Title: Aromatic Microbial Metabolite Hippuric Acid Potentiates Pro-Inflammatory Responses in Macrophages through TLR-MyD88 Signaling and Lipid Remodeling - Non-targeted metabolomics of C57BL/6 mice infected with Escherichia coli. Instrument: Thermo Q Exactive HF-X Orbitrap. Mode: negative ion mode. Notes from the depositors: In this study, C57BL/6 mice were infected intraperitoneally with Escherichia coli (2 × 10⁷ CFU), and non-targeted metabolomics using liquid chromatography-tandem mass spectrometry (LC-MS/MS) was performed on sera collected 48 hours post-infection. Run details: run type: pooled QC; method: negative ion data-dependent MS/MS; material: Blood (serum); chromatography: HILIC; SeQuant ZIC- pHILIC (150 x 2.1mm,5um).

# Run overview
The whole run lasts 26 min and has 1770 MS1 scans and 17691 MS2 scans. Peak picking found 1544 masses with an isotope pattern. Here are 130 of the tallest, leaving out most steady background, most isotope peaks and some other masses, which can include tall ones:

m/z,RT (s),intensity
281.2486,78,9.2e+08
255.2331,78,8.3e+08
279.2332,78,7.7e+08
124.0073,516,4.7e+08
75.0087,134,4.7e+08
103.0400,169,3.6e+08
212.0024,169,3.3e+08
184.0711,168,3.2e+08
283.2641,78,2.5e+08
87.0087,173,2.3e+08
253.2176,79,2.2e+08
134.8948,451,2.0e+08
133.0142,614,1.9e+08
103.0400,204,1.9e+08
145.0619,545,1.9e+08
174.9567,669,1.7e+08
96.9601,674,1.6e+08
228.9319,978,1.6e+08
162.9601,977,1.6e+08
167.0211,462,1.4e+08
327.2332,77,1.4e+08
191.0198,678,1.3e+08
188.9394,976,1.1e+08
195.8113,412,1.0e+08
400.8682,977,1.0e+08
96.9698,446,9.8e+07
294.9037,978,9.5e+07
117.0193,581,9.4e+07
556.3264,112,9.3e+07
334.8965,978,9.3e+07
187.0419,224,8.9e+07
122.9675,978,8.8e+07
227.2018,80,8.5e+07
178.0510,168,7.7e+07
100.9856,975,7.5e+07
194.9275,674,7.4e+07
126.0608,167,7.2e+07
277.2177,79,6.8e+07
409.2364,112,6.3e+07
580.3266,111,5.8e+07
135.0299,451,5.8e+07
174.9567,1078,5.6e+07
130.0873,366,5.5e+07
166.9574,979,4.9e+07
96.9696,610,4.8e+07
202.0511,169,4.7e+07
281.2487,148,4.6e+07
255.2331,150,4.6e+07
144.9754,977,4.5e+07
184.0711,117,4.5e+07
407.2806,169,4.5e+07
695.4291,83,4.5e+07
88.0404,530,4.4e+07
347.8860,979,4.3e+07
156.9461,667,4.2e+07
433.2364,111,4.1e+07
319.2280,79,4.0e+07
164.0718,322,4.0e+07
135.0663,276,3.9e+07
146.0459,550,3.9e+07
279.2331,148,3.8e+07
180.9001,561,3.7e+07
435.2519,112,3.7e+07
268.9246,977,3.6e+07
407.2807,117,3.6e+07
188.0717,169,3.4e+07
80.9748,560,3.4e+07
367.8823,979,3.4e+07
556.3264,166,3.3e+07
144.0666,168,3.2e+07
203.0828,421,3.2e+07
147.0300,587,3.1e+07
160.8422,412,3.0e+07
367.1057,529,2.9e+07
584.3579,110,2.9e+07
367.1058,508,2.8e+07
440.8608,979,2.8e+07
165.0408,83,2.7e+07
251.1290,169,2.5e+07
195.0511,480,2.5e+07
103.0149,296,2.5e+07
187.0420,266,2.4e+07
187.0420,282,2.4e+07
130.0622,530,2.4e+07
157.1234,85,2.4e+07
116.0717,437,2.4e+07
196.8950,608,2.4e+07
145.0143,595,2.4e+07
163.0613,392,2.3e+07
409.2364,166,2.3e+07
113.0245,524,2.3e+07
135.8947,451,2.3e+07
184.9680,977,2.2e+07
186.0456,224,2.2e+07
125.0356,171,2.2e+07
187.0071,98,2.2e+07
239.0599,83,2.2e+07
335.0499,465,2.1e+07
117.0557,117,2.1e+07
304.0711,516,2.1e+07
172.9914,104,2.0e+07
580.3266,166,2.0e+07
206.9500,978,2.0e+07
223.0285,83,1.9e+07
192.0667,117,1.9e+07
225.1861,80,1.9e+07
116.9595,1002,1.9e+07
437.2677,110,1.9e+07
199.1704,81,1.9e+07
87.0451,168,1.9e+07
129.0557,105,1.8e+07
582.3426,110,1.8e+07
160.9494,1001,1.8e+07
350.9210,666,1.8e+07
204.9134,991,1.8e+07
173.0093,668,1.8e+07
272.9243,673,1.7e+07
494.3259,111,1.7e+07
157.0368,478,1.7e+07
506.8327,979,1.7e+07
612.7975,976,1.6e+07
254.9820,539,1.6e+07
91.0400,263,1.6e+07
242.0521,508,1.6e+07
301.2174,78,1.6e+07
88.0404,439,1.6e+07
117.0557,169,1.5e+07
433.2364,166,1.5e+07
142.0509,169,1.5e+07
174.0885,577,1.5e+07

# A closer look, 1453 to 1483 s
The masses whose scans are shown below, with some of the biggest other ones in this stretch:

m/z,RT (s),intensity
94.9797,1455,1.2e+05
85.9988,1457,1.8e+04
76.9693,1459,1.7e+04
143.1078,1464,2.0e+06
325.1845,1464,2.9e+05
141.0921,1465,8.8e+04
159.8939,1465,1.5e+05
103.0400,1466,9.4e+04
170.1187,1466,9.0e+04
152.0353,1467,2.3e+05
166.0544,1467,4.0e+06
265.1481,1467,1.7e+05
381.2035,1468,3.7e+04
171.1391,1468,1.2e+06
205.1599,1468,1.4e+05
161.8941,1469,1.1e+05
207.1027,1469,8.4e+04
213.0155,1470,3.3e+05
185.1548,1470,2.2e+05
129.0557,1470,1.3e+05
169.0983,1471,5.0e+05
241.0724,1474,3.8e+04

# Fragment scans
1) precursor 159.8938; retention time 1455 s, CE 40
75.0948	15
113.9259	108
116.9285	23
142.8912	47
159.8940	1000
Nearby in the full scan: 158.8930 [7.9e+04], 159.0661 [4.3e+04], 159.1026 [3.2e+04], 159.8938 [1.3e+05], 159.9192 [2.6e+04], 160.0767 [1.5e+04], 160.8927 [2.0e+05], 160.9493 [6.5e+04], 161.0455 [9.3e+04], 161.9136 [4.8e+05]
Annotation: Reads as inorganic or metal-containing ion. (p = 0.80)

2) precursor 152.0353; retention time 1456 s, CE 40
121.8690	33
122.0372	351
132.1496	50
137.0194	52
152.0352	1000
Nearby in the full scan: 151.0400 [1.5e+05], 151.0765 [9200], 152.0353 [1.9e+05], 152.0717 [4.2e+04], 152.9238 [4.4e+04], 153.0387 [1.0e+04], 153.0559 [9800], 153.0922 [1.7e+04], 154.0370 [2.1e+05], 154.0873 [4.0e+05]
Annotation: Likely formula C7H7NO3 ([M-H]-, ion C7H6NO3-).

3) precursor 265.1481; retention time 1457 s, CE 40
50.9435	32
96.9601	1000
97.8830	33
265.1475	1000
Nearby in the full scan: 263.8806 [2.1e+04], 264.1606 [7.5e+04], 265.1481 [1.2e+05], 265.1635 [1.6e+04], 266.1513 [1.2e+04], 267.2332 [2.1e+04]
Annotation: Likely formula C12H26O4S ([M-H]-, ion C12H25O4S-). (p = 0.84). Class: Organic sulfuric acids and derivatives.
Assigned peaks:
- 96.9601 HO4S-
- 265.1475 precursor

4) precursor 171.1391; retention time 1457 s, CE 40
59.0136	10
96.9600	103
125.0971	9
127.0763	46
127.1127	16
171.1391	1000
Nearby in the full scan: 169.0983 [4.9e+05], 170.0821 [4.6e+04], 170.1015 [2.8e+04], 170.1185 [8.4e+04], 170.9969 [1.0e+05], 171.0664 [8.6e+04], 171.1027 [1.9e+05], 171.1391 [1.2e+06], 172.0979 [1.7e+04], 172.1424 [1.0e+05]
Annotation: Likely formula C10H20O2 ([M-H]-, ion C10H19O2-).

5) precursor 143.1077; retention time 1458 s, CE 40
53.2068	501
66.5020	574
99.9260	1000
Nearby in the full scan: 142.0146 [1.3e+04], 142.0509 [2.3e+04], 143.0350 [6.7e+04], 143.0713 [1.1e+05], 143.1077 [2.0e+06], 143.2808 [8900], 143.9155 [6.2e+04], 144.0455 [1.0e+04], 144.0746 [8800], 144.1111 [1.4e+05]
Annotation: Composition C8H15O2-; not identified further. A better scan would help confirm this. Some main peaks are unassigned, so the spectrum may be mixed.

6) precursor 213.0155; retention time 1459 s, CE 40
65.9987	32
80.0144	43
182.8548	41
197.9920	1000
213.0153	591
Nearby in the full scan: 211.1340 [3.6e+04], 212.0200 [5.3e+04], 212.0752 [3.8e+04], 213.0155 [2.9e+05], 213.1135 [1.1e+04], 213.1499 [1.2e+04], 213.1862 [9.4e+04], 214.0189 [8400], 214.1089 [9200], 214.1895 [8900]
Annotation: Likely formula C7H6N2O6 ([M-H]-, ion C7H5N2O6-). (p = 0.86). Class: Phenols.
Assigned peaks:
- 80.0144 C4H2NO-
- 213.0153 precursor

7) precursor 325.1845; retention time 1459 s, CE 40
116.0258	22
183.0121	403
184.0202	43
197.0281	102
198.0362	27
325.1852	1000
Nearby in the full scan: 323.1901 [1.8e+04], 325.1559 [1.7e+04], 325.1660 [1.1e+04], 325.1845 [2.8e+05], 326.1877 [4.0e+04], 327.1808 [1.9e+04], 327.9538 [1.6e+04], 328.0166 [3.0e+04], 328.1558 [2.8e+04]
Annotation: Tentatively 4-dodecan-6-ylbenzenesulfonic acid, CCCCCCC(CCCCC)c1ccc(S(=O)(=O)O)cc1 or a related isomer (C18H30O3S, [M-H]-). (p = 0.52). Class: Benzene and substituted derivatives.
Assigned peaks:
- 183.0121 C8H7O3S-
- 184.0202 C8H8O3S-•
- 197.0281 C9H9O3S-
- 325.1852 precursor

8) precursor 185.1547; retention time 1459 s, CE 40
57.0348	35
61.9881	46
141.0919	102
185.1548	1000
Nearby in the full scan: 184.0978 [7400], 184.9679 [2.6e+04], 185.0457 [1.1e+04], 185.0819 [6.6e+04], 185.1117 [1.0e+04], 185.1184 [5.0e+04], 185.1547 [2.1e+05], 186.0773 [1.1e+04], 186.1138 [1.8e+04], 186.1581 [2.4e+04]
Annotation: Composition C11H21O2-; not identified further. (p = 0.99).
Assigned peaks:
- 57.0348 C3H5O-
- 141.0919 C8H13O2-
- 185.1548 precursor

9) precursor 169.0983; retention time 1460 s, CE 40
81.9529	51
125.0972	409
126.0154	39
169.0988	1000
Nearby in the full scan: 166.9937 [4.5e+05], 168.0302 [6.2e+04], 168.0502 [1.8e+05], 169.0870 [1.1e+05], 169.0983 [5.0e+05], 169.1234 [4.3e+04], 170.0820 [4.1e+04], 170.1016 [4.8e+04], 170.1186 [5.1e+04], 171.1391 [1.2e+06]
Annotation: Ion formula probably C8H13N2O2-.

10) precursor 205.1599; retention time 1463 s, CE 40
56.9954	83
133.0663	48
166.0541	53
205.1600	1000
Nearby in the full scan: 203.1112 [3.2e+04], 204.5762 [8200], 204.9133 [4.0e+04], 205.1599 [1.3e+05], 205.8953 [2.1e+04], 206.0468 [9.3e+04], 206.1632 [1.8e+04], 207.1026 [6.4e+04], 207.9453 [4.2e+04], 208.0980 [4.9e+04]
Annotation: Likely formula C14H22O ([M-H]-, ion C14H21O-).

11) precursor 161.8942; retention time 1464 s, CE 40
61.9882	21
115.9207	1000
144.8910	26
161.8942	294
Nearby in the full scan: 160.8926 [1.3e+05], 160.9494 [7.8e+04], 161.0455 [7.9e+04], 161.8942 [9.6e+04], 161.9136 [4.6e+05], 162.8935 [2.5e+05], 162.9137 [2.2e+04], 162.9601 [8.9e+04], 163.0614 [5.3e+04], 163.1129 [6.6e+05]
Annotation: Reads as inorganic or metal-containing ion. (p = 0.80) The spectrum may be mixed.

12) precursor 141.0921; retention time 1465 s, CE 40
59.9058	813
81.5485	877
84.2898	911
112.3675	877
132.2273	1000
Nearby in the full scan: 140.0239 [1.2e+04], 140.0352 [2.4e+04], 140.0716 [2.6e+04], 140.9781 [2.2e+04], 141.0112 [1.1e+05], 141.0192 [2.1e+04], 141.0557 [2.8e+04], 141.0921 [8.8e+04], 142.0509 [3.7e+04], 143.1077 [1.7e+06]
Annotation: Ion formula probably C8H13O2-. Possibly formed in the source. Some main peaks are unassigned, so the spectrum may be mixed. The spectrum may be mixed.

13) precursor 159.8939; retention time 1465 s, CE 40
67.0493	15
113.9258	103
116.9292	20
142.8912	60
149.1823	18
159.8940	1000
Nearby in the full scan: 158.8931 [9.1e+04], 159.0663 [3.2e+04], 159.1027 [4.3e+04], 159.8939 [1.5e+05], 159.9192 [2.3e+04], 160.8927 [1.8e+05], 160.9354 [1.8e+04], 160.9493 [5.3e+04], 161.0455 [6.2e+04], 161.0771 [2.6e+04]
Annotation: Reads as inorganic or metal-containing ion. (p = 0.80)

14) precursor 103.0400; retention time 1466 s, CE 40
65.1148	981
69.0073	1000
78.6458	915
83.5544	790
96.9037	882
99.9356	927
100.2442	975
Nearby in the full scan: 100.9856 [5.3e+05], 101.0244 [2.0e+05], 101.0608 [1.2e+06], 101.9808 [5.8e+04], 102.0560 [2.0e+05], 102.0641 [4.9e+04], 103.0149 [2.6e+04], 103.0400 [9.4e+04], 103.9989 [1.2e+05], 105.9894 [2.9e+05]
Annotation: Ion formula probably C4H7O3-. Some main peaks are unassigned, so the spectrum may be mixed.

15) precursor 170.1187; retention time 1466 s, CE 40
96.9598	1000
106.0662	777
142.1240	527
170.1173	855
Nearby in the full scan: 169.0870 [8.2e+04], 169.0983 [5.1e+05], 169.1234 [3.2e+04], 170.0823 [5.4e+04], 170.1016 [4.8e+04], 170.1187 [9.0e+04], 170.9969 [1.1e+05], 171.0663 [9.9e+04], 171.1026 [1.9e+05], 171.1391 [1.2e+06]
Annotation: Likely formula C9H17NO2 ([M-H]-, ion C9H16NO2-). (p = 0.73) The spectrum may be mixed.
Assigned peaks:
- 106.0662 C7H8N-
- 142.1240 C8H16NO-
- 170.1173 precursor

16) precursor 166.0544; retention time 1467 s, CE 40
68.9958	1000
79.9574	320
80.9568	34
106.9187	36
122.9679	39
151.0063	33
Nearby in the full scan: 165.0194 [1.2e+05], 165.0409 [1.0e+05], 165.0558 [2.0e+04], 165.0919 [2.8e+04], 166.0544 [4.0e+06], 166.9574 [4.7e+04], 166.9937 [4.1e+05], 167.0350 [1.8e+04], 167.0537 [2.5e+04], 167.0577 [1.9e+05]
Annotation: Ion formula probably C5H12NO3S-. A better scan would help confirm this. Some main peaks are unassigned, so the spectrum may be mixed.

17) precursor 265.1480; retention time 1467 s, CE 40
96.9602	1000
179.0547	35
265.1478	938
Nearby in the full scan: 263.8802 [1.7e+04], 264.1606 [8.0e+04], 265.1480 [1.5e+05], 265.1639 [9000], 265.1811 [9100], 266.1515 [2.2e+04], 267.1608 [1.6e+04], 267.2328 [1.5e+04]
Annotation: Likely formula C12H26O4S ([M-H]-, ion C12H25O4S-). (p = 0.83). Class: Organic sulfuric acids and derivatives. A better scan would help confirm this.
Assigned peaks:
- 96.9602 HO4S-
- 265.1478 precursor

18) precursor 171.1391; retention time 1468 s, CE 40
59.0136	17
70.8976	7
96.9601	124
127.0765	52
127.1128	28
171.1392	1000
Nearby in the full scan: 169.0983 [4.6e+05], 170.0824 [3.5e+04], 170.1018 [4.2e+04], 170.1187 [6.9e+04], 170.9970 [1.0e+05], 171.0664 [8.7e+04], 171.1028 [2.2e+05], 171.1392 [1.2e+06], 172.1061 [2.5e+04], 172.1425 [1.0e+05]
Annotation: Likely formula C10H20O2 ([M-H]-, ion C10H19O2-).

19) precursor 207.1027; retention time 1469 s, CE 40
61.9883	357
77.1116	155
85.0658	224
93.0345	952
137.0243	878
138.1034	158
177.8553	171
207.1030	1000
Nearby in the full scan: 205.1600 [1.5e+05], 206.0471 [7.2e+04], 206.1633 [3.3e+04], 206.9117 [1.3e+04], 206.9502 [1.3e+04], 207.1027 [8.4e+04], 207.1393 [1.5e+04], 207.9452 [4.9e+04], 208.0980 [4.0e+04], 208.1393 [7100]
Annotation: Composition C12H15O3-; not identified further. (p = 1.00). Class: Benzene and substituted derivatives.
Assigned peaks:
- 85.0658 C5H9O-
- 93.0345 C6H5O-
- 137.0243 C7H5O3-
- 207.1030 precursor

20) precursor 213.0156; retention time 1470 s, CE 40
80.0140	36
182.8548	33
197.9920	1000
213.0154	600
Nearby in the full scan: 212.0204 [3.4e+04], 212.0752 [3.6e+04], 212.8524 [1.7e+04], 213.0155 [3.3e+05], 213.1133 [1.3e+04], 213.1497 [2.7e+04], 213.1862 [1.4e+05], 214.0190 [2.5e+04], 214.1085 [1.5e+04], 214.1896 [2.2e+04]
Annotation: Likely formula C7H6N2O6 ([M-H]-, ion C7H5N2O6-). (p = 0.86) Class: Phenols.

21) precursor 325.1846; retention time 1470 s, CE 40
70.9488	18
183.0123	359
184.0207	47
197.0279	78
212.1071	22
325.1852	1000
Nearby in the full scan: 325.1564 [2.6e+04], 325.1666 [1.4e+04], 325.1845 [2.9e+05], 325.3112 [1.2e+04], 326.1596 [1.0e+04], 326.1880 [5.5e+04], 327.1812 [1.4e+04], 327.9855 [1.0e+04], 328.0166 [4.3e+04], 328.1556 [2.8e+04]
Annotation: Tentatively Dodecylbenzenesulfonic acid, CCCCCCCCCCCCc1ccc(S(=O)(=O)O)cc1 or a related isomer (C18H30O3S, [M-H]-). (p = 0.53). Class: Benzene and substituted derivatives.
Assigned peaks:
- 183.0123 C8H7O3S-
- 184.0207 C8H8O3S-•
- 197.0279 C9H9O3S-
- 325.1852 precursor

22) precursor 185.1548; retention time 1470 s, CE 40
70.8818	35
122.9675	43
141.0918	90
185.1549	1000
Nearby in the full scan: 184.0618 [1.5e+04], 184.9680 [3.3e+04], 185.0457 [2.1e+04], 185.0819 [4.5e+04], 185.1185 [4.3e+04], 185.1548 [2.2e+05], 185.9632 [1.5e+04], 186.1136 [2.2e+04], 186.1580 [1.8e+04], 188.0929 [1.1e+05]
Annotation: Likely formula C11H22O2 ([M-H]-, ion C11H21O2-). (p = 0.72).
Assigned peaks:
- 141.0918 C8H13O2-
- 185.1549 precursor

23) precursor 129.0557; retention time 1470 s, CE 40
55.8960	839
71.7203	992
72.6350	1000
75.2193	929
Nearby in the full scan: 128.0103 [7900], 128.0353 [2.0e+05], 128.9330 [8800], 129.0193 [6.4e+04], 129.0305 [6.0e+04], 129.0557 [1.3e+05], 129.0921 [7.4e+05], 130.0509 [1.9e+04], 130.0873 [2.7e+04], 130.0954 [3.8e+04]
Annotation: Ion formula probably C6H9O3-. A better scan would help confirm this. The spectrum may be mixed.

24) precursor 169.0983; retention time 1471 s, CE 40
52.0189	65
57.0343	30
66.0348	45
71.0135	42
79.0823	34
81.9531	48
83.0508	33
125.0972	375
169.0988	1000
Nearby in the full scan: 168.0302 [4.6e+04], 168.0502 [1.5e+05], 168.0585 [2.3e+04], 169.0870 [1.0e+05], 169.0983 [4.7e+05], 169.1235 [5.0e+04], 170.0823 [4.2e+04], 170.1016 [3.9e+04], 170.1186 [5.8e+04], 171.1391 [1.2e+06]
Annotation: Composition C8H13N2O2-; not identified further.

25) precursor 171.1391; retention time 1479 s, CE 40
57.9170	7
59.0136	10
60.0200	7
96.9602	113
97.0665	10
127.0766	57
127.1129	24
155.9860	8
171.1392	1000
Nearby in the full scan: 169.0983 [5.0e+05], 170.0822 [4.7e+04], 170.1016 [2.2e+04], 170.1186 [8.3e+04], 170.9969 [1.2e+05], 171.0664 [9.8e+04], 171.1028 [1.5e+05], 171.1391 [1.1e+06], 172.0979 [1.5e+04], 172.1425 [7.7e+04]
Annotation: Likely formula C10H20O2 ([M-H]-, ion C10H19O2-).

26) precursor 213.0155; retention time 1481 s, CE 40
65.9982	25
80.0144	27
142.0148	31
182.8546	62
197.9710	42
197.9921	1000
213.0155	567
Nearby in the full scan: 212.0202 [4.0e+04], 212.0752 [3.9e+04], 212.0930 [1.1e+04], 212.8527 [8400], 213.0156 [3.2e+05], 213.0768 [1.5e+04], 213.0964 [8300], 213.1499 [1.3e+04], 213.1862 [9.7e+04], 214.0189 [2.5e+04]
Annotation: Likely formula C7H6N2O6 ([M-H]-, ion C7H5N2O6-). (p = 0.86) Class: Phenols.

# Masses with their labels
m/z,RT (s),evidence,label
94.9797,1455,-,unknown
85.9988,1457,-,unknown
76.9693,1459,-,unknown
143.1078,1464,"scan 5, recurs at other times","probably C8H15O2- (the spectrum may be mixed) (perhaps background, or a peak's tail)"
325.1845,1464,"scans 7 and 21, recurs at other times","tentatively 4-dodecan-6-ylbenzenesulfonic acid or an isomer, C18H30O3S [M-H]-, usually a lab contaminant (perhaps background, or a peak's tail)"
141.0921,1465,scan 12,tentatively C8H13O2- (the spectrum may be mixed)
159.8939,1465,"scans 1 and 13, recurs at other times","probably an inorganic or metal-containing ion (perhaps background, or a peak's tail)"
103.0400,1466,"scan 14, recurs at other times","tentatively C4H7O3- (the spectrum may be mixed) (perhaps background, or a peak's tail)"
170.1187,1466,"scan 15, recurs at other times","probably C9H17NO2 [M-H]- (the spectrum may be mixed) (perhaps background, or a peak's tail)"
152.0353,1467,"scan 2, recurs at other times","probably C7H7NO3 [M-H]- (perhaps background, or a peak's tail)"
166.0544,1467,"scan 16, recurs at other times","tentatively C5H12NO3S- (the spectrum may be mixed) (perhaps background, or a peak's tail)"
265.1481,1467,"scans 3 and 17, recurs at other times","probably C12H26O4S [M-H]- (perhaps background, or a peak's tail)"
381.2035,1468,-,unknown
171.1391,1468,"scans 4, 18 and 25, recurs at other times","probably C10H20O2 [M-H]- (perhaps background, or a peak's tail)"
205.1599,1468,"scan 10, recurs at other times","probably C14H22O [M-H]- (perhaps background, or a peak's tail)"
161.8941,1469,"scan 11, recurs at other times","probably an inorganic or metal-containing ion (perhaps background, or a peak's tail)"
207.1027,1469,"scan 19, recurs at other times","C12H15O3- (perhaps background, or a peak's tail)"
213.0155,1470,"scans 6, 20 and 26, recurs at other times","probably C7H6N2O6 [M-H]- (perhaps background, or a peak's tail)"
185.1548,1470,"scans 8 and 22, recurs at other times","probably C11H22O2 [M-H]- (perhaps background, or a peak's tail)"
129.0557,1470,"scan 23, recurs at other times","tentatively C6H9O3- (the spectrum may be mixed) (perhaps background, or a peak's tail)"
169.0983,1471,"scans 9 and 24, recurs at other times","tentatively C8H13N2O2- (perhaps background, or a peak's tail)"
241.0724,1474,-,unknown